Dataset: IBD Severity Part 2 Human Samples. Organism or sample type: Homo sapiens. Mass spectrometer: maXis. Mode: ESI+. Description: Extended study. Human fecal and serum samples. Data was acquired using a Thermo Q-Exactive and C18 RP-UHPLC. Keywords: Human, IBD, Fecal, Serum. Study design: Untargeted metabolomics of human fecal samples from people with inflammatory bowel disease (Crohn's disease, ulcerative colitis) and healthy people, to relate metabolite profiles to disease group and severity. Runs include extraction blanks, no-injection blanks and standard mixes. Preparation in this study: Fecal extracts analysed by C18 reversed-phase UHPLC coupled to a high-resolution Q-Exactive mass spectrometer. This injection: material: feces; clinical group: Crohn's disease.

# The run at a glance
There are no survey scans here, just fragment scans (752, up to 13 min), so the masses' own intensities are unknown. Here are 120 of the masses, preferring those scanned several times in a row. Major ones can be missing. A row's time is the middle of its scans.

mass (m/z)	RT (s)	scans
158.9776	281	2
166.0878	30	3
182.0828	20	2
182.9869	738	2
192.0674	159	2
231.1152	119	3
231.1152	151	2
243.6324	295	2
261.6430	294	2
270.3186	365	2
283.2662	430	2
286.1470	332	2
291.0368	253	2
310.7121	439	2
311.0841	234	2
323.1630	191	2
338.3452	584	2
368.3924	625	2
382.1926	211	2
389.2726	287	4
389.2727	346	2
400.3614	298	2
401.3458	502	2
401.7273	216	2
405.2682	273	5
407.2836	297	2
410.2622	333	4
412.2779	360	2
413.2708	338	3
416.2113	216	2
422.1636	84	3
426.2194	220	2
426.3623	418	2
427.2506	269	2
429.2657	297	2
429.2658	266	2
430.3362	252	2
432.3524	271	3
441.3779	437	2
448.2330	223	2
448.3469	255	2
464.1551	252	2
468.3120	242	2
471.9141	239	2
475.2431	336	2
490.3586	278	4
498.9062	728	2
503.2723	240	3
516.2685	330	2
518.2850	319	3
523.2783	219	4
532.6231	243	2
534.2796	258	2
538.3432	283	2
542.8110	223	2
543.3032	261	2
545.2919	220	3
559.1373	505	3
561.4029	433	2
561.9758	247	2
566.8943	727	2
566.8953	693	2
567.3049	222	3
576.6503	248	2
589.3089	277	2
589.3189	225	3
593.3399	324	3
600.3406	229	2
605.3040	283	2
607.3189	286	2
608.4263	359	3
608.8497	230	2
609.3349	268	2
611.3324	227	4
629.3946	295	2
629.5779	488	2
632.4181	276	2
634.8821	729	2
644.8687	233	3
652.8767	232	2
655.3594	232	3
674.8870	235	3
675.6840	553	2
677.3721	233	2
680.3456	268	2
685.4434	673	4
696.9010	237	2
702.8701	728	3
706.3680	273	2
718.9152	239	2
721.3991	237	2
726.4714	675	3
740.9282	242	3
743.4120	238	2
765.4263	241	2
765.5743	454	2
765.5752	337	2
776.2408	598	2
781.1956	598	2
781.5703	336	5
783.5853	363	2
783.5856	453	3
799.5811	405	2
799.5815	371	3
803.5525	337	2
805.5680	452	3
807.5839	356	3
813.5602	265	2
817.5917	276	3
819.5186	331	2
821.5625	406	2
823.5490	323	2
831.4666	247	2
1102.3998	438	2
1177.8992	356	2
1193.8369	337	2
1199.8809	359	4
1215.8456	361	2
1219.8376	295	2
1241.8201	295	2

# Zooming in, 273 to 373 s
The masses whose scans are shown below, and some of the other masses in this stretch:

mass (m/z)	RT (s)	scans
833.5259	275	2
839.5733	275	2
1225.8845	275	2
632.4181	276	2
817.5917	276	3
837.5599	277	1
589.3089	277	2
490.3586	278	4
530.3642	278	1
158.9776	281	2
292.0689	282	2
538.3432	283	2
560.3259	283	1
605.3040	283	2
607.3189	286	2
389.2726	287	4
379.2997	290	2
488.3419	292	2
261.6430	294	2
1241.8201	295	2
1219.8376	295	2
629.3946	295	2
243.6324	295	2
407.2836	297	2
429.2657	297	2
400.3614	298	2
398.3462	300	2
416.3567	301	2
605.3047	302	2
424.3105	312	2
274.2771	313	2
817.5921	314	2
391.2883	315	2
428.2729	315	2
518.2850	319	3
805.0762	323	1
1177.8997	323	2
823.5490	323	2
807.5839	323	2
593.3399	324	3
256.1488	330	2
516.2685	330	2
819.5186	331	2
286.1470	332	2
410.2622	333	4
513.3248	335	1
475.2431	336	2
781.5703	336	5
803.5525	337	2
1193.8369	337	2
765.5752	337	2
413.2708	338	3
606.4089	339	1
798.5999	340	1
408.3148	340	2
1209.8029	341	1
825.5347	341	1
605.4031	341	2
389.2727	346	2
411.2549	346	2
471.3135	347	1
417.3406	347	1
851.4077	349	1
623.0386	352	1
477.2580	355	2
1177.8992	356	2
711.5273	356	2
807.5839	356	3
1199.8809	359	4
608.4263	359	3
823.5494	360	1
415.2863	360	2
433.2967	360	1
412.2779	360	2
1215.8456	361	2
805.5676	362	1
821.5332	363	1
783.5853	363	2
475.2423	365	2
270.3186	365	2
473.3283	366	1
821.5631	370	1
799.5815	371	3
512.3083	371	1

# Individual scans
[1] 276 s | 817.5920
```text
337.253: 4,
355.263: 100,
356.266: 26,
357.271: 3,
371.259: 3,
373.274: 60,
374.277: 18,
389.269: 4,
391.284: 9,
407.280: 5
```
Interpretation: The ion is C48H81O10+. Class: Steroids and steroid derivatives.
Peak assignments: 355.263 C24H35O2+; 373.274 C24H37O3+; 391.284 C24H39O4+; 407.280 C24H39O5+

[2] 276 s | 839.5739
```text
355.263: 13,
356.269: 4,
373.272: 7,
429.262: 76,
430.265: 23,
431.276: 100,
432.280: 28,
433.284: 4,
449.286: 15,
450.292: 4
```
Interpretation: The ion is C48H80NaO10+. Class: Steroids and steroid derivatives.

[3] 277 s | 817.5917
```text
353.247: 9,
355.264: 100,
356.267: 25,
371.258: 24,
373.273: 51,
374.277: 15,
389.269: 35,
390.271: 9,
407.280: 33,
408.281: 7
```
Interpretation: Ion formula probably C48H81O10+. Class: Steroids and steroid derivatives.
Peak assignments: 355.264 C24H35O2+; 371.258 C24H35O3+; 373.273 C24H37O3+; 389.269 C24H37O4+; 407.280 C24H39O5+
Candidates for C24H40O5 [2M+H]+, with the chance of each: Muricholic acid, CC(CCC(=O)O)C1CCC2C3C(O)C(O)C4CC(O)CCC4(C)C3CCC12C, p=21%; something else, p=79%

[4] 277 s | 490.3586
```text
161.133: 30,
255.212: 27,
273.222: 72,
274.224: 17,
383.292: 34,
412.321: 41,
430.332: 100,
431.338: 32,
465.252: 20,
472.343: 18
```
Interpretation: Ion formula probably C29H48NO5+. A better scan would help confirm this.
Peak assignments: 161.133 C12H17+; 255.212 C19H27+; 273.222 C19H29O+; 383.292 C26H39O2+; 412.321 C27H42NO2+; 430.332 C27H44NO3+; 472.343 C29H46NO4+

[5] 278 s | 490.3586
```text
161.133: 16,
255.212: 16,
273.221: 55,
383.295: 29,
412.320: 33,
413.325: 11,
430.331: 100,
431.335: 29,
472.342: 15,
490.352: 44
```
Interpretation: Ion formula probably C29H48NO5+. A better scan would help confirm this.
Peak assignments: 161.133 C12H17+; 255.212 C19H27+; 273.221 C19H29O+; 383.295 C26H39O2+; 412.320 C27H42NO2+; 430.331 C27H44NO3+; 472.342 C29H46NO4+; 490.352 C29H48NO5+ precursor

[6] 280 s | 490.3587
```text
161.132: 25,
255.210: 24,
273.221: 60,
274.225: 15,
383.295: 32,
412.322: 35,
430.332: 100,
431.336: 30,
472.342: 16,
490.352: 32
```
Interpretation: Ion formula probably C29H48NO5+. A better scan would help confirm this.
Peak assignments: 161.132 C12H17+; 255.210 C19H27+; 273.221 C19H29O+; 383.295 C26H39O2+; 412.322 C27H42NO2+; 430.332 C27H44NO3+; 472.342 C29H46NO4+; 490.352 C29H48NO5+ precursor

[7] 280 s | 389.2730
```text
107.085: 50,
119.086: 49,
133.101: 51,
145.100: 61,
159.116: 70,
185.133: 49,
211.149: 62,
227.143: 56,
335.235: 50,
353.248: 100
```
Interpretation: [M+H-H2O]+ of C24H38O5; a weak lead is 7-Ketodeoxycholic acid, CC(CCC(=O)O)C1CCC2C3C(=O)CC4CC(O)CCC4(C)C3CC(O)C12C or something close to it. Class: Steroids and steroid derivatives. A better scan would help confirm this.
Peak assignments: 107.085 C8H11+; 119.086 C9H11+; 133.101 C10H13+; 145.100 C11H13+; 159.116 C12H15+; 185.133 C14H17+; 211.149 C16H19+; 227.143 C16H19O+; 335.235 C24H31O+; 353.248 C24H33O2+
Candidates, with the chance of each: 7-Ketodeoxycholic acid, CC(CCC(=O)O)C1CCC2C3C(=O)CC4CC(O)CCC4(C)C3CC(O)C12C as [M+H-H2O]+, p=20%; CC(CCC(=O)O)C1CCC2C3=CCC4CC(O)CCC4(C)C3=CC(O)C21C as [M+H]+, p=4%; something else, p=76%

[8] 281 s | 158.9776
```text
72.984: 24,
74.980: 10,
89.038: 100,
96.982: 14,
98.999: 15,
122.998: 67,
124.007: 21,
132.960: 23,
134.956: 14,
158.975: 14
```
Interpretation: Ion formula probably C7H5Cl2+.
Peak assignments: 72.984 C3H2Cl+; 89.038 C7H5+; 96.982 C5H2Cl+; 98.999 C5H4Cl+; 122.998 C7H4Cl+; 132.960 C5H3Cl2+; 158.975 C7H5Cl2+ precursor
Candidates for C7H6Cl2O [M+H-H2O]+, with the chance of each: 2,4-Dichlorobenzyl alcohol, OCc1ccc(Cl)cc1Cl, p=22%; (2,6-dichlorophenyl)methanol, OCc1c(Cl)cccc1Cl, p=4%; something else, p=74%

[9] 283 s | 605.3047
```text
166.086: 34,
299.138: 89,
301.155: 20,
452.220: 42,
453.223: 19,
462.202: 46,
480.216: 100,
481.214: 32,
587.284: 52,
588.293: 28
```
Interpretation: C33H41N4O7+; most likely C33H40N4O7 as [M+H]+. No structure assigned. Class: Tetrapyrroles and derivatives.
Peak assignments: 166.086 C9H12NO2+; 587.284 C33H39N4O6+

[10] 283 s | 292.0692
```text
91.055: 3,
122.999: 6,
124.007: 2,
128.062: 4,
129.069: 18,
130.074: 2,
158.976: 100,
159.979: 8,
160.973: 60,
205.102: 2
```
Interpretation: The ion is C16H16Cl2N+. Class: Tetralins.
Peak assignments: 122.999 C7H4Cl+; 129.069 C10H9+; 158.976 C7H5Cl2+

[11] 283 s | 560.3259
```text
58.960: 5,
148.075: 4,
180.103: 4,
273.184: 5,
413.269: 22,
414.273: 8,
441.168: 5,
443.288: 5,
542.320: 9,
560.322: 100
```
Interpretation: Ion formula probably C29H47NNaO8+. A better scan would help confirm this.

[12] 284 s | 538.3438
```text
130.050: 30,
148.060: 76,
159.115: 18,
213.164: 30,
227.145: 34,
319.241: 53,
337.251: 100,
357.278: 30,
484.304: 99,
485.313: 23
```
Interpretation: The ion is C29H48NO8+. Class: Steroids and steroid derivatives. A better scan would help confirm this.
Peak assignments: 130.050 C5H8NO3+; 148.060 C5H10NO4+; 159.115 C12H15+; 213.164 C16H21+; 227.145 C16H19O+; 357.278 C24H37O2+; 484.304 C29H42NO5+; 485.313 C26H45O8+

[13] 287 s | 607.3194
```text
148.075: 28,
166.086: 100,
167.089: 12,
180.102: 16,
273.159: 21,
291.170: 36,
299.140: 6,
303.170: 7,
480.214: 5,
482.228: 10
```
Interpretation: Ion formula probably C33H43N4O7+. Class: Tetrapyrroles and derivatives. A better scan would help confirm this.
Peak assignments: 148.075 C9H10NO+; 166.086 C9H12NO2+; 180.102 C10H14NO2+

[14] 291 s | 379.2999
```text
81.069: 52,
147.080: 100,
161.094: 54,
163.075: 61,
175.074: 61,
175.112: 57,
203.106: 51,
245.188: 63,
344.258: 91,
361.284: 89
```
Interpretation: Ion formula probably C22H39N2O3+.
Peak assignments: 81.069 C6H9+; 147.080 C10H11O+; 161.094 C11H13O+; 163.075 C10H11O2+; 175.074 C11H11O2+; 175.112 C12H15O+; 203.106 C13H15O2+; 245.188 C17H25O+; 344.258 C22H34NO2+; 361.284 C22H37N2O2+

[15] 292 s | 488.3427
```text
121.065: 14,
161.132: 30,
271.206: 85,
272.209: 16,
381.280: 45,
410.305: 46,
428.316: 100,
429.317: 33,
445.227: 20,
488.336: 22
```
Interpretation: C29H46NO5+; most likely C29H45NO5 as [M+H]+. No structure assigned.
Peak assignments: 121.065 C8H9O+; 161.132 C12H17+; 271.206 C19H27O+; 381.280 C26H37O2+; 410.305 C27H40NO2+; 428.316 C27H42NO3+; 488.336 C29H46NO5+ precursor

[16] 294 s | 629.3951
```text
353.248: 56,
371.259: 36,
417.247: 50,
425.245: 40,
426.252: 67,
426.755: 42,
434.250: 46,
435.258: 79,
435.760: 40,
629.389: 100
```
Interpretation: Ion formula probably C33H57O11+. This ion alone may not settle the call.

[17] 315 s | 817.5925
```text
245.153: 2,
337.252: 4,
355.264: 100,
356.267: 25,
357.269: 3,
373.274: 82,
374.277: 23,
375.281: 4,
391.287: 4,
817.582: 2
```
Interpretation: The ion is C48H81O10+.
Peak assignments: 337.252 C24H33O+; 355.264 C24H35O2+; 373.274 C24H37O3+; 391.287 C24H39O4+; 817.582 C48H81O10+ precursor

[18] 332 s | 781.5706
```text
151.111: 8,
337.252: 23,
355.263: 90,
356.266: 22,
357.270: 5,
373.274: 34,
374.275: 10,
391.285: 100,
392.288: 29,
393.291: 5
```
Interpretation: The ion is C48H77O8+. Class: Steroids and steroid derivatives.
Peak assignments: 151.111 C10H15O+; 337.252 C24H33O+; 355.263 C24H35O2+; 373.274 C24H37O3+; 391.285 C24H39O4+

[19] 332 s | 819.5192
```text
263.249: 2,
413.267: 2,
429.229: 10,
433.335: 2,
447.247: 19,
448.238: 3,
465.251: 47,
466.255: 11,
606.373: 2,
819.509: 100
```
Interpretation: The ion is C48H76KO8+. This ion alone may not settle the call.
Peak assignments: 429.229 C25H33O6+; 465.251 C25H37O8+; 819.509 C48H76KO8+ precursor

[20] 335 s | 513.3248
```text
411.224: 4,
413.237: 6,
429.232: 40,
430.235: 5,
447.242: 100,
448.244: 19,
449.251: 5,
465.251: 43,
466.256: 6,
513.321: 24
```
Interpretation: Ion formula probably C29H46NaO6+. This ion alone may not settle the call. Much of the strong signal is not assigned to this ion.

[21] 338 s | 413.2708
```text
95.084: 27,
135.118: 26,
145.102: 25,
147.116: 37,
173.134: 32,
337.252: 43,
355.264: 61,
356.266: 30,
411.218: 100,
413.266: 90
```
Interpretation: C24H38NaO4+; most likely C24H38O4 as [M+Na]+. No structure assigned. A better scan would help confirm this.
Peak assignments: 135.118 C10H15+; 145.102 C11H13+; 147.116 C11H15+; 355.264 C24H35O2+; 413.266 C24H38NaO4+ precursor
Candidates for C24H38O4 [M+Na]+, with the chance of each: 12-Ketolithocholic acid, CC(CCC(=O)O)C1CCC2C3CCC4CC(O)CCC4(C)C3CC(=O)C12C, p=15%; Apocholic acid, CC(CCC(=O)O)C1CCC2=C3CCC4CC(O)CCC4(C)C3CC(O)C21C, p=5%; CC(CCC(=O)O)C1CCC2C3CC(=O)C4CC(O)CCC4(C)C3CCC12C, p=3%; 3beta,12alpha-Dihydroxychol-5-en-24-oic Acid, CC(CCC(=O)O)C1CCC2C3CC=C4CC(O)CCC4(C)C3CC(O)C12C, p=3%; something else, p=74%

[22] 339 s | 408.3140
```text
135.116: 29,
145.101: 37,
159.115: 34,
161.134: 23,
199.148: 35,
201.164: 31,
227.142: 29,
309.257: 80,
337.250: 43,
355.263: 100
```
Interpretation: Appears at about the same time as scan 21, and together they fit one molecule, C24H38O4, as [M+Na]+ there and [M+NH4]+ here. [M+NH4]+ of C24H38O4; best candidate, uncertain: 12-Ketolithocholic acid, CC(CCC(=O)O)C1CCC2C3CCC4CC(O)CCC4(C)C3CC(=O)C12C. Class: Steroids and steroid derivatives. A better scan would help confirm this.
Peak assignments: 135.116 C10H15+; 145.101 C11H13+; 159.115 C12H15+; 199.148 C15H19+; 201.164 C15H21+; 309.257 C23H33+; 337.250 C24H33O+; 355.263 C24H35O2+
Candidates for C24H38O4 [M+NH4]+, with the chance of each: 12-Ketolithocholic acid, CC(CCC(=O)O)C1CCC2C3CCC4CC(O)CCC4(C)C3CC(=O)C12C, p=51%; 7beta-Hydroxy-12-oxo-5beta-cholan-24-oic Acid, CC(CCC(=O)O)C1CCC2C3C(O)CC4CCCCC4(C)C3CC(=O)C12C, p=5%; 7alpha-hydroxy-3-oxo-5beta-cholan-24-oate, CC(CCC(=O)O)C1CCC2C3C(O)CC4CC(=O)CCC4(C)C3CCC12C, p=4%; something else, p=40%

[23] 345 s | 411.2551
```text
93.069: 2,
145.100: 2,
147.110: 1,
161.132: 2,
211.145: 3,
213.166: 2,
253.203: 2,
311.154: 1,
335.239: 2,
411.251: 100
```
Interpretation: Ion formula probably C24H36NaO4+. A better scan would help confirm this.

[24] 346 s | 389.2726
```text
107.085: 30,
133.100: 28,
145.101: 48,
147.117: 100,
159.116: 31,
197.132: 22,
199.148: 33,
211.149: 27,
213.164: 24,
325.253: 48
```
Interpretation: [M+H]+ of C24H36O4; best candidate, uncertain: 3,12-Diketocholanic acid, CC(CCC(=O)O)C1CCC2C3CCC4CC(=O)CCC4(C)C3CC(=O)C12C. Class: Steroids and steroid derivatives.
Peak assignments: 107.085 C8H11+; 133.100 C10H13+; 145.101 C11H13+; 147.117 C11H15+; 159.116 C12H15+; 197.132 C15H17+; 199.148 C15H19+; 211.149 C16H19+; 213.164 C16H21+; 325.253 C23H33O+
Candidates for C24H36O4 [M+H]+, with the chance of each: 3,12-Diketocholanic acid, CC(CCC(=O)O)C1CCC2C3CCC4CC(=O)CCC4(C)C3CC(=O)C12C, p=67%; 7,12-Dioxo-5beta-cholan-24-oic acid, CC(CCC(=O)O)C1CCC2C3C(=O)CC4CCCCC4(C)C3CC(=O)C12C, p=3%; something else, p=30%

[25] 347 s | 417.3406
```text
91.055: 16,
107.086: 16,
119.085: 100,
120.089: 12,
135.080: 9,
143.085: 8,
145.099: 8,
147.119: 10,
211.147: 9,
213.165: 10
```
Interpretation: Ion formula probably C27H45O3+. A better scan would help confirm this.
Peak assignments: 91.055 C7H7+; 107.086 C8H11+; 119.085 C9H11+; 135.080 C9H11O+; 143.085 C11H11+; 145.099 C11H13+; 211.147 C16H19+; 213.165 C16H21+
Candidates for C27H44O3 [M+H]+, with the chance of each: Secalciferol, C=C1CCC(O)CC1=CC=C1CCCC2(C)C1CCC2C(C)CCC(O)C(C)(C)O, p=29%; Tigogenin, CC1CCC2(OC1)OC1CC3C4CCC5CC(O)CCC5(C)C4CCC3(C)C1C2C, p=12%; CC1=C(CCC(C)CO)OC2CC3C4CCC5CC(O)CCC5(C)C4CCC3(C)C12, p=12%; CC1COC(C2OC3CC4C5CCC6CC(O)CCC6(C)C5CCC4(C)C3C2C)C1, p=4%; something else, p=43%

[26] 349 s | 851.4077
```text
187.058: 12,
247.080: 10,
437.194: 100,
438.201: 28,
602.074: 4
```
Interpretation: Ion formula probably C48H60NaO12+. A better scan would help confirm this.

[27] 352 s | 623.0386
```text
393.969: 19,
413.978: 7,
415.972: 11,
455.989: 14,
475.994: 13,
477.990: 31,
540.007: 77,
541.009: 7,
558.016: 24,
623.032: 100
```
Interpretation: Likely inorganic or metal-containing ion. A better scan would help confirm this.

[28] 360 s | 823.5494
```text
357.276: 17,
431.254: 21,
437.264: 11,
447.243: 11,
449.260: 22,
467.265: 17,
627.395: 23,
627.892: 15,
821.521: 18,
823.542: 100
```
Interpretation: Ion formula probably C48H80KO8+. This ion alone may not settle the call.
Peak assignments: 357.276 C24H37O2+; 467.265 C25H39O8+; 627.395 C36H60KO6+; 823.542 C48H80KO8+ precursor

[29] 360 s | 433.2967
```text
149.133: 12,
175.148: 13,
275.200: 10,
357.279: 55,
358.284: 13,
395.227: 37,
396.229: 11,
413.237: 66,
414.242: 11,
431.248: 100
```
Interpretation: Ion formula probably C24H42NaO5+. This ion alone may not settle the call. Much of the strong signal is not assigned to this ion.

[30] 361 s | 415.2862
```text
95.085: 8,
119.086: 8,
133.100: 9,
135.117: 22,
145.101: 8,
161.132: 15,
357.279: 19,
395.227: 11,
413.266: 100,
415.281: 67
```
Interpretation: The ion is C24H40NaO4+.

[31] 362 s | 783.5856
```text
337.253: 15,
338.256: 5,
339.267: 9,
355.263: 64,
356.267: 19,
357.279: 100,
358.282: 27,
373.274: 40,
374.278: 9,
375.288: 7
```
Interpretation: [M+H]+ of C48H78O8; a weak lead is CC(CCC(=O)O)C1CCC2C3C(O)CC4CC(OC(=O)CCC(C)C5CCC6C7C(O)CC8CC(O)CCC8(C)C7CC(O)C56C)CCC4(C)C3CCC12C or something close to it.
Peak assignments: 339.267 C24H35O+; 355.263 C24H35O2+; 357.279 C24H37O2+; 373.274 C24H37O3+; 375.288 C24H39O3+
Candidates for C48H78O8 [M+H]+, with the chance of each: CC(CCC(=O)O)C1CCC2C3C(O)CC4CC(OC(=O)CCC(C)C5CCC6C7C(O)CC8CC(O)CCC8(C)C7CC(O)C56C)CCC4(C)C3CCC12C, p=38%; CC(CCC(=O)OC1CCC2(C)C(C1)CC(O)C1C2CC(O)C2(C)C(C(C)CCC(=O)O)CCC12)C1CCC2C3CCC4CC(O)CCC4(C)C3CC(O)C12C, p=10%; CC(CCC(=O)OC1CCC2(C)C(C1)CC(O)C1C2CC(O)C2(C)C(C(C)CCC(=O)O)CCC12)C1CCC2C3C(O)CC4CC(O)CCC4(C)C3CCC12C, p=7%; something else, p=45%

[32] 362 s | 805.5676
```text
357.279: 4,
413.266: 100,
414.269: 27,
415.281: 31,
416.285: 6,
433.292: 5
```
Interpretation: Elutes with scan 31, and together they fit one molecule, C48H78O8, as [M+H]+ there and [M+Na]+ here. That would make the ion C48H78NaO8+.

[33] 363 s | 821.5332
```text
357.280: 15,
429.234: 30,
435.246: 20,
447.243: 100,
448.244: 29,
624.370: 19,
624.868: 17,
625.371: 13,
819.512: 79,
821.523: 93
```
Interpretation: Ion formula probably C48H78KO8+. This ion alone may not settle the call.
Peak assignments: 357.280 C24H37O2+; 429.234 C24H38KO4+; 821.523 C48H78KO8+ precursor

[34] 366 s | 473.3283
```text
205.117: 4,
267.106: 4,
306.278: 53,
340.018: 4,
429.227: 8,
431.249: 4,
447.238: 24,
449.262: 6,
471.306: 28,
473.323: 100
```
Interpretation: Ion formula probably C27H46NaO5+. A better scan would help confirm this.

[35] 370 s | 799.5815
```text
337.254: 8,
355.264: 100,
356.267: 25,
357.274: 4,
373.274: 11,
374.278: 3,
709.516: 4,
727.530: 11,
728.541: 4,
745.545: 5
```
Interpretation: [M+H]+ of C48H78O9; a weak lead is CC(CCC(=O)OC1CCC2(C)C(C1)CC(O)C1C2CC(O)C2(C)C(C(C)CCC(=O)O)CCC12)C1CCC2C3C(O)CC4CC(O)CCC4(C)C3CC(O)C12C or something close to it.
Peak assignments: 355.264 C24H35O2+; 357.274 C24H37O2+; 373.274 C24H37O3+; 727.530 C48H71O5+; 745.545 C48H73O6+
Candidates for C48H78O9 [M+H]+, with the chance of each: CC(CCC(=O)OC1CCC2(C)C(C1)CC(O)C1C2CC(O)C2(C)C(C(C)CCC(=O)O)CCC12)C1CCC2C3C(O)CC4CC(O)CCC4(C)C3CC(O)C12C, p=38%; CC(CCC(=O)OC(=O)CCC(C)C1CCC2C3C(O)CC4CC(O)CCC4(C)C3CC(O)C12C)C1CCC2C3C(O)CC4CC(O)CCC4(C)C3CC(O)C12C, p=32%; something else, p=30%

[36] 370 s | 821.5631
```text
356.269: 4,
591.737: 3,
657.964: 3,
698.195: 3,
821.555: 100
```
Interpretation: Appears at about the same time as scan 35, and together they fit one molecule, C48H78O9, as [M+H]+ there and [M+Na]+ here. So this ion is probably C48H78NaO9+.

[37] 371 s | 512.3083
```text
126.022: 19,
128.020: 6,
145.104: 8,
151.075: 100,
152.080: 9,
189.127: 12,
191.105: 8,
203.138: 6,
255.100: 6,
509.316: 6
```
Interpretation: C27H46NO6S+; most likely C27H45NO6S as [M+H]+. No structure assigned. A better scan would help confirm this.
Peak assignments: 126.022 C2H8NO3S+; 145.104 C8H17S+; 151.075 C9H11O2+; 189.127 C13H17O+; 191.105 C12H15O2+; 255.100 C16H15O3+
Candidates for C27H45NO6S [M+H]+, with the chance of each: Cc1c(O)cc2c(c1C)OC(C)(CCCC(C)CCCC(C)CCC(=O)NCCS(=O)(=O)O)CC2 (in silico), p=12%; something else, p=88%

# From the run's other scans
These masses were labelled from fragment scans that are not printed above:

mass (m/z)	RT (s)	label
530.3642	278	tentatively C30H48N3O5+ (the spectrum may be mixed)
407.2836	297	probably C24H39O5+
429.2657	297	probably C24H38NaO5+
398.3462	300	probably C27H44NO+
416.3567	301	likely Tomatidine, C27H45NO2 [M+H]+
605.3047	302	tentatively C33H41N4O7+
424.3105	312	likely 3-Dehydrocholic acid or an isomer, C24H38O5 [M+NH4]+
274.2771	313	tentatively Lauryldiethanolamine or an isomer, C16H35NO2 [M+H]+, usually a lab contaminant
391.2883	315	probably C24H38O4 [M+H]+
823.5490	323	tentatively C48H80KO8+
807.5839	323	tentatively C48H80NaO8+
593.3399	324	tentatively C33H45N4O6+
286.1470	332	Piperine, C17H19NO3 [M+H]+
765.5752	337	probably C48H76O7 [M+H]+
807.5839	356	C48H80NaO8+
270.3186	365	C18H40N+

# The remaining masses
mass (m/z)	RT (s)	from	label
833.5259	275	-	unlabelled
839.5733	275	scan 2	C48H80NaO10+
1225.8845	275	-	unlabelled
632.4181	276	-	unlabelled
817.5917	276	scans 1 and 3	C48H81O10+
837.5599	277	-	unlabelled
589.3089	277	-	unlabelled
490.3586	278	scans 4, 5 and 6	tentatively C29H48NO5+
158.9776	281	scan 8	tentatively C7H5Cl2+
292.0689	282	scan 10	C16H16Cl2N+
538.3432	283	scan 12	probably C29H48NO8+
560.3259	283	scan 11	tentatively C29H47NNaO8+
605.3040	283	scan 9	probably C33H40N4O7 [M+H]+
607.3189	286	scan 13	tentatively C33H43N4O7+
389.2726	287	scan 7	tentatively 7-Ketodeoxycholic acid or an isomer, C24H38O5 [M+H-H2O]+
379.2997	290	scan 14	tentatively C22H39N2O3+
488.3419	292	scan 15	probably C29H45NO5 [M+H]+
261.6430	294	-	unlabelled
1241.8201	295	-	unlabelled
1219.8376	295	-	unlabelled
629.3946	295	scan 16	tentatively C33H57O11+
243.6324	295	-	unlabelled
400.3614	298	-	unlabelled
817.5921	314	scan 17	C48H81O10+
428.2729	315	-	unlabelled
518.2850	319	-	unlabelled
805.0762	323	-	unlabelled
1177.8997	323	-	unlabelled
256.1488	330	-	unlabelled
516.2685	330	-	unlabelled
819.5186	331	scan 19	probably C48H76KO8+
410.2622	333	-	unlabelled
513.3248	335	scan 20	tentatively C29H46NaO6+ (the spectrum may be mixed)
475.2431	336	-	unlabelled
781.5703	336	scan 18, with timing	probably [2M+H]+ of the molecule that gives 408.3148 (tentatively 12-Ketolithocholic acid)
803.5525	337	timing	probably [2M+Na]+ of the molecule that gives 408.3148 (tentatively 12-Ketolithocholic acid)
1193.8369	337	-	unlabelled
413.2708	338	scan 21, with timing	probably [M+Na]+ of the molecule that gives 408.3148 (tentatively 12-Ketolithocholic acid)
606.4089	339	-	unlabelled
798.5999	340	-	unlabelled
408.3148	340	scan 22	tentatively 12-Ketolithocholic acid, C24H38O4 [M+NH4]+
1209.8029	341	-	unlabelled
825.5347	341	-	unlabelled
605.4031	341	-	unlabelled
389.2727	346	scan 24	tentatively 3,12-Diketocholanic acid, C24H36O4 [M+H]+
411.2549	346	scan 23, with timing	probably [M+Na]+ of the molecule that gives 389.2727 (tentatively 3,12-Diketocholanic acid)
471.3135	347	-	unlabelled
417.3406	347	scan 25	tentatively C27H45O3+
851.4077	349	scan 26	tentatively C48H60NaO12+
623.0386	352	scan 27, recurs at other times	probably an inorganic or metal-containing ion (perhaps background, or a peak's tail)
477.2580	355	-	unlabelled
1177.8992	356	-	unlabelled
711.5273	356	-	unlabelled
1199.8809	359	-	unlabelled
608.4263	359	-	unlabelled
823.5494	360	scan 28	tentatively C48H80KO8+
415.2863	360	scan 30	probably C24H40NaO4+
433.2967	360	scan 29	tentatively C24H42NaO5+ (the spectrum may be mixed)
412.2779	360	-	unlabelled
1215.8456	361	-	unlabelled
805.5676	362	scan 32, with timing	probably [M+Na]+ of the molecule that gives 783.5853 (C48H78O8)
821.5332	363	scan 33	tentatively C48H78KO8+
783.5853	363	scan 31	tentatively CC(CCC(=O)O)C1CCC2C3C(O)CC4CC(OC(=O)CCC(C)C5CCC6C7C(O)CC8CC(O)CCC8(C)C7CC(O)C56C)CCC4(C)C3CCC12C or an isomer, C48H78O8 [M+H]+
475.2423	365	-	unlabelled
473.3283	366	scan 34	tentatively C27H46NaO5+
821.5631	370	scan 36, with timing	probably [M+Na]+ of the molecule that gives 799.5815 (C48H78O9)
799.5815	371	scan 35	tentatively CC(CCC(=O)OC1CCC2(C)C(C1)CC(O)C1C2CC(O)C2(C)C(C(C)CCC(=O)O)CCC12)C1CCC2C3C(O)CC4CC(O)CCC4(C)C3CC(O)C12C or an isomer, C48H78O9 [M+H]+
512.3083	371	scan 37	probably C27H45NO6S [M+H]+

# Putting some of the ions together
- At 340 s, 4 masses probably come from one molecule, tentatively 12-Ketolithocholic acid (C24H38O4): 408.3148 [M+NH4]+, 413.2708 [M+Na]+, 781.5703 [2M+H]+ and 803.5525 [2M+Na]+.
- At 346 s, 2 masses probably come from one molecule, tentatively 3,12-Diketocholanic acid (C24H36O4): 389.2727 [M+H]+ and 411.2549 [M+Na]+.
- At 363 s, 2 masses probably come from one molecule, tentatively CC(CCC(=O)O)C1CCC2C3C(O)CC4CC(OC(=O)CCC(C)C5CCC6C7C(O)CC8CC(O)CCC8(C)C7CC(O)C56C)CCC4(C)C3CCC12C or an isomer (C48H78O8): 783.5853 [M+H]+ and 805.5676 [M+Na]+.
- At 371 s, 2 masses probably come from one molecule, tentatively CC(CCC(=O)OC1CCC2(C)C(C1)CC(O)C1C2CC(O)C2(C)C(C(C)CCC(=O)O)CCC12)C1CCC2C3C(O)CC4CC(O)CCC4(C)C3CC(O)C12C or an isomer (C48H78O9): 799.5815 [M+H]+ and 821.5631 [M+Na]+.